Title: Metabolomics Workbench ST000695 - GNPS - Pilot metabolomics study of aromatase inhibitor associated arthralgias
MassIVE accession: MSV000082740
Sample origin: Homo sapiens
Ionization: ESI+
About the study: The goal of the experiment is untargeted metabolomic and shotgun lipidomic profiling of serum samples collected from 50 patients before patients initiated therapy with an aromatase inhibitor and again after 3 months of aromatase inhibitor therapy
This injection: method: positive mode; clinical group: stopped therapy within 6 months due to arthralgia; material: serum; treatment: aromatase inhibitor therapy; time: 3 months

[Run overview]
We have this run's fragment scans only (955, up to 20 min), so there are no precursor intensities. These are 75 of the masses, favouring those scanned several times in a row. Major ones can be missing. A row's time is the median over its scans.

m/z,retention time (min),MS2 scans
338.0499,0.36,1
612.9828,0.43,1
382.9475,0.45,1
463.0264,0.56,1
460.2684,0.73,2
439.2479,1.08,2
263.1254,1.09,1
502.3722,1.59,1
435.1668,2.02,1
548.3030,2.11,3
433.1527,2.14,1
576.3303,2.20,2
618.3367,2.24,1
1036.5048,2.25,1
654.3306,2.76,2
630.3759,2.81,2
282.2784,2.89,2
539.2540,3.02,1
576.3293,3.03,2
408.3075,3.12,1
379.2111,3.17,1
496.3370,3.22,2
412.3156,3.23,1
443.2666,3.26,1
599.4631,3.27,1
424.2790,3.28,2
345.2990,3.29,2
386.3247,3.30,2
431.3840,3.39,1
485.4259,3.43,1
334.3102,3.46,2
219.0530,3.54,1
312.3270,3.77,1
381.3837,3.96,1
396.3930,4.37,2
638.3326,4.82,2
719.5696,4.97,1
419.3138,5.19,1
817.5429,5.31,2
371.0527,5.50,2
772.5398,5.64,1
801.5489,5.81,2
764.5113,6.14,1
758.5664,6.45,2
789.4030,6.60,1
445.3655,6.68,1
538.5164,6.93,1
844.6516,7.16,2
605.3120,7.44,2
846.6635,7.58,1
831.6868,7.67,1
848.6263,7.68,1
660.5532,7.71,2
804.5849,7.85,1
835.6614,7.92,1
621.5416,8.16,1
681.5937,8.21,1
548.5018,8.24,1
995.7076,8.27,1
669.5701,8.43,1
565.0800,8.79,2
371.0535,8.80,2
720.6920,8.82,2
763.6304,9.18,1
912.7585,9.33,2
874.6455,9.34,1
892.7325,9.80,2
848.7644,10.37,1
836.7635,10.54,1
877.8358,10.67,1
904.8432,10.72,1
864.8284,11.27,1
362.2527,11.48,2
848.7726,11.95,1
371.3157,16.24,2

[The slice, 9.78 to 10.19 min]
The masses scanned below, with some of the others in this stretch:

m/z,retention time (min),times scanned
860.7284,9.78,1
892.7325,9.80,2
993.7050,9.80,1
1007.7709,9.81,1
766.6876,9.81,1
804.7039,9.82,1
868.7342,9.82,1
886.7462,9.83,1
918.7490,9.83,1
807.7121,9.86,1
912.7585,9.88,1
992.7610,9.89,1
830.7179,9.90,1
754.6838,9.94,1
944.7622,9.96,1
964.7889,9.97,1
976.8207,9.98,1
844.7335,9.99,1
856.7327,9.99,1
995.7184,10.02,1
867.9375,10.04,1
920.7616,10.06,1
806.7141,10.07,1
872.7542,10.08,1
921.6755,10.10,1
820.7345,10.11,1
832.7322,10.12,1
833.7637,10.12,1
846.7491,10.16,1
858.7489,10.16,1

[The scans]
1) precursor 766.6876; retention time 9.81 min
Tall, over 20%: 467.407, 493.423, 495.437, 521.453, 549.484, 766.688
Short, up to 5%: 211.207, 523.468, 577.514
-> Lipid: TG 44:1 (C47H88O6, [M+NH4]+). Sum composition; the individual chains are not resolved.
Assigned peaks: 467.407 C29H55O4+; 493.423 C31H57O4+; 766.688 C47H92NO6+ (precursor)

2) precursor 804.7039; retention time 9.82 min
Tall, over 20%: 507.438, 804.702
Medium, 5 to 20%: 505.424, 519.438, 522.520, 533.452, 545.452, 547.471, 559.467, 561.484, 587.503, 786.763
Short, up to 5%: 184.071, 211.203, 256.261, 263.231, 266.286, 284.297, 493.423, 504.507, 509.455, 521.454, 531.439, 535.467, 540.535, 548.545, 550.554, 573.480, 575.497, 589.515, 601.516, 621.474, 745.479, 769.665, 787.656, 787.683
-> Composition C50H94NO6+; not identified further. Estimated probability 0.98. Class: Glycerolipids.
Assigned peaks: 266.286 C18H36N+; 505.424 C32H57O4+; 507.438 C32H59O4+; 509.455 C32H61O4+; 519.438 C33H59O4+; 521.454 C33H61O4+; 531.439 C34H59O4+; 540.535 C34H70NO3+; 547.471 C35H63O4+; 561.484 C36H65O4+; 587.503 C38H67O4+; 601.516 C39H69O4+; 787.683 C50H91O6+; 804.702 C50H94NO6+ (precursor)

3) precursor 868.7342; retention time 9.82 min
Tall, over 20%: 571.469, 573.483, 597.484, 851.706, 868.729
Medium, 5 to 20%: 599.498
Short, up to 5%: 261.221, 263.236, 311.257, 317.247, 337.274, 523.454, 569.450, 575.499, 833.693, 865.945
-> The ion is best explained as C55H98NO6+.
Assigned peaks: 261.221 C18H29O+; 571.469 C37H63O4+; 597.484 C39H65O4+; 868.729 C55H98NO6+ (precursor)

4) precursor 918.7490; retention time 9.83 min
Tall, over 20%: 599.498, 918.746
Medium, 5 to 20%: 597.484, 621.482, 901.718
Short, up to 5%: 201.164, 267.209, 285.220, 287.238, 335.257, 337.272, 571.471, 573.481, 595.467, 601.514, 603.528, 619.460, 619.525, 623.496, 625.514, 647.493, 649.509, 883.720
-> Formula only (level 4): ion C59H100NO6+; adduct uncertain.
Assigned peaks: 285.220 C20H29O+; 337.272 C21H37O3+; 571.471 C37H63O4+; 918.746 C59H100NO6+ (precursor)

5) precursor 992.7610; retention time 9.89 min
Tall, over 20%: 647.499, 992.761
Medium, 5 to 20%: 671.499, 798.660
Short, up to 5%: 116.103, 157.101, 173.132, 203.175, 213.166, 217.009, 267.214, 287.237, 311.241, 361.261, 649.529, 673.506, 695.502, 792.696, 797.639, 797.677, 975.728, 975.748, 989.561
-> Level 4: C65H102NO6+.
Assigned peaks: 287.237 C20H31O+; 647.499 C43H67O4+; 671.499 C45H67O4+; 695.502 C47H67O4+; 797.639 C54H85O4+; 797.677 C55H89O3+; 975.748 C65H99O6+; 992.761 C65H102NO6+ (precursor)

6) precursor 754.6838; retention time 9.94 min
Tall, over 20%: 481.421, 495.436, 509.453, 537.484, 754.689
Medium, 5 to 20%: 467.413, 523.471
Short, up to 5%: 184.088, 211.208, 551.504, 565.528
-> Lipid: TG 43:0 (C46H88O6, [M+NH4]+). Only the total of carbons and double bonds is known.
Assigned peaks: 467.413 C29H55O4+; 523.471 C33H63O4+; 551.504 C35H67O4+; 754.689 C46H92NO6+ (precursor)

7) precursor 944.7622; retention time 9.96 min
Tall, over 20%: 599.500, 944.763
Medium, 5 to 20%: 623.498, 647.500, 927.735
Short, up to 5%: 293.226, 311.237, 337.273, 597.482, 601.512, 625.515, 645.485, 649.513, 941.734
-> Composition C61H102NO6+; not identified further. Estimated probability 1.00. Class: Glycerolipids.
Assigned peaks: 311.237 C22H31O+; 337.273 C21H37O3+; 599.500 C39H67O4+; 625.515 C41H69O4+; 645.485 C43H65O4+; 647.500 C43H67O4+; 944.763 C61H102NO6+ (precursor)

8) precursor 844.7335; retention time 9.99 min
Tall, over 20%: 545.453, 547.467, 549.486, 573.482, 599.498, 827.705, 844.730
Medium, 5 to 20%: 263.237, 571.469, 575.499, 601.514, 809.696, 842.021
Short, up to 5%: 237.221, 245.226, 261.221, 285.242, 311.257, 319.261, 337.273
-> Formula only (level 4): ion C53H98NO6+; adduct uncertain.
Assigned peaks: 263.237 C18H31O+; 545.453 C35H61O4+; 549.486 C35H65O4+; 571.469 C37H63O4+; 844.730 C53H98NO6+ (precursor)

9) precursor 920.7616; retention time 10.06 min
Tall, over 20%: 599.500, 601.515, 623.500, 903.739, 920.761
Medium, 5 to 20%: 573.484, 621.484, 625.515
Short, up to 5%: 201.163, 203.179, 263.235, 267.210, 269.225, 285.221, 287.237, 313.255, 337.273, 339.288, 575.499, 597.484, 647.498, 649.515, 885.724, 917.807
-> triacylglycerol; TG 56:8; C59H98O6; [M+NH4]+. Sum composition; the individual chains are not resolved.
Assigned peaks: 285.221 C20H29O+; 287.237 C20H31O+; 337.273 C21H37O3+; 339.288 C21H39O3+; 597.484 C39H65O4+; 599.500 C39H67O4+; 601.515 C39H69O4+; 621.484 C41H65O4+; 623.500 C41H67O4+; 625.515 C41H69O4+; 649.515 C43H69O4+; 903.739 C59H99O6+; 920.761 C59H102NO6+ (precursor)

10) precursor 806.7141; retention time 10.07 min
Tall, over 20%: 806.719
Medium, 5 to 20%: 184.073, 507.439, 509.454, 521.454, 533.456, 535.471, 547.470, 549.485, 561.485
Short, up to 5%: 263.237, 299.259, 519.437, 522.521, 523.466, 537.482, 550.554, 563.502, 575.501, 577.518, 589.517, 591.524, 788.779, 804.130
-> triacylglycerol; TG 47:2; C50H92O6; [M+NH4]+. Sum composition; the individual chains are not resolved.
Assigned peaks: 507.439 C32H59O4+; 509.454 C32H61O4+; 521.454 C33H61O4+; 533.456 C34H61O4+; 535.471 C34H63O4+; 547.470 C35H63O4+; 549.485 C35H65O4+; 550.554 C36H72NO2+; 561.485 C36H65O4+; 563.502 C36H67O4+; 575.501 C37H67O4+; 577.518 C37H69O4+; 589.517 C38H69O4+; 806.719 C50H96NO6+ (precursor)

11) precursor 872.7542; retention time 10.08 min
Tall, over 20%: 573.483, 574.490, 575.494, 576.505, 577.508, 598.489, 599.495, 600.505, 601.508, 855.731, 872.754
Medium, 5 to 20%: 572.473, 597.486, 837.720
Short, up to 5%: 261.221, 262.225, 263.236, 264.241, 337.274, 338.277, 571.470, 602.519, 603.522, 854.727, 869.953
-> Composition C55H100NO6+; not identified further. Estimated probability 0.93. Class: Glycerolipids. The selected precursor is its M+2 isotope peak.

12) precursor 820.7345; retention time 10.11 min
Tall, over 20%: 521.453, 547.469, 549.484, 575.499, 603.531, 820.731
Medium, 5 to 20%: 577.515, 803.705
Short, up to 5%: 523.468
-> [M+NH4]+ of TG 48:2, C51H94O6 (rule-based lipid annotation).
Assigned peaks: 547.469 C35H63O4+; 575.499 C37H67O4+; 603.531 C39H71O4+; 820.731 C51H98NO6+ (precursor)

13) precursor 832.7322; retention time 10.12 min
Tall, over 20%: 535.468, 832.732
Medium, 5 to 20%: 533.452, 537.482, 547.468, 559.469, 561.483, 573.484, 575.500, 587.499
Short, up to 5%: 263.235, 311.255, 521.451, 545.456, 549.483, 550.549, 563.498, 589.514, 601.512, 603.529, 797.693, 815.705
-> triacylglycerol; TG 49:3; C52H94O6; [M+NH4]+. Only the total of carbons and double bonds is known.
Assigned peaks: 535.468 C34H63O4+; 559.469 C36H63O4+; 575.500 C37H67O4+; 832.732 C52H98NO6+ (precursor)

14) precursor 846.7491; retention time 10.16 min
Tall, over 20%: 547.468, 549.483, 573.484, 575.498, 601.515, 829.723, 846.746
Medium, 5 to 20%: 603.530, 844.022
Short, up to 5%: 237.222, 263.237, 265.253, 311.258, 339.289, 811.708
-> [M+NH4]+ of TG 50:3, C53H96O6 (rule-based lipid annotation).
Assigned peaks: 263.237 C18H31O+; 601.515 C39H69O4+; 829.723 C53H97O6+; 846.746 C53H100NO6+ (precursor)

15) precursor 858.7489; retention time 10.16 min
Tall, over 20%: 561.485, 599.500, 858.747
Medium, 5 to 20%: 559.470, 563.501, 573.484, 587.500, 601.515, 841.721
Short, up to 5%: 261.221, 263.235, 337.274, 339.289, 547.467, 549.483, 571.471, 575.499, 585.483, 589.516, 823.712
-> Formula only (level 4): ion C54H100NO6+; adduct uncertain.
Assigned peaks: 559.470 C36H63O4+; 561.485 C36H65O4+; 563.501 C36H67O4+; 587.500 C38H67O4+; 599.500 C39H67O4+; 823.712 C54H95O5+; 858.747 C54H100NO6+ (precursor)

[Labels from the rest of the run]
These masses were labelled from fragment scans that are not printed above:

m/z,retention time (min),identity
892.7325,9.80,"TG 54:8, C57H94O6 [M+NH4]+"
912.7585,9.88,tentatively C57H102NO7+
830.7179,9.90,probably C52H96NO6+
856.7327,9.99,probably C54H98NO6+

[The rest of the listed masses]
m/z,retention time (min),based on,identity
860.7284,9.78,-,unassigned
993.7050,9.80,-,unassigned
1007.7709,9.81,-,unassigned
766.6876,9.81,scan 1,"TG 44:1, C47H88O6 [M+NH4]+"
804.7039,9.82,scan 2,C50H94NO6+
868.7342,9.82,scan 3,C55H98NO6+
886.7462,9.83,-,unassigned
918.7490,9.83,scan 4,C59H100NO6+
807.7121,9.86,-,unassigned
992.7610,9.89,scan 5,C65H102NO6+
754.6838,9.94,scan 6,"TG 43:0, C46H88O6 [M+NH4]+"
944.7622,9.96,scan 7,C61H102NO6+
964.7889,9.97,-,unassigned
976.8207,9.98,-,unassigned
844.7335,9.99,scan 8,C53H98NO6+
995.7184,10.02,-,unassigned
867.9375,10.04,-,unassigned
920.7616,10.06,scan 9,"TG 56:8, C59H98O6 [M+NH4]+"
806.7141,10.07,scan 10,"TG 47:2, C50H92O6 [M+NH4]+"
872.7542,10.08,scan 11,perhaps an isotope peak of C55H100NO6+
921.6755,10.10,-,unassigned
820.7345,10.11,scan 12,"TG 48:2, C51H94O6 [M+NH4]+"
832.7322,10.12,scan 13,"TG 49:3, C52H94O6 [M+NH4]+"
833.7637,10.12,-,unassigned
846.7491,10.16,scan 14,"TG 50:3, C53H96O6 [M+NH4]+"
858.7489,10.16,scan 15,C54H100NO6+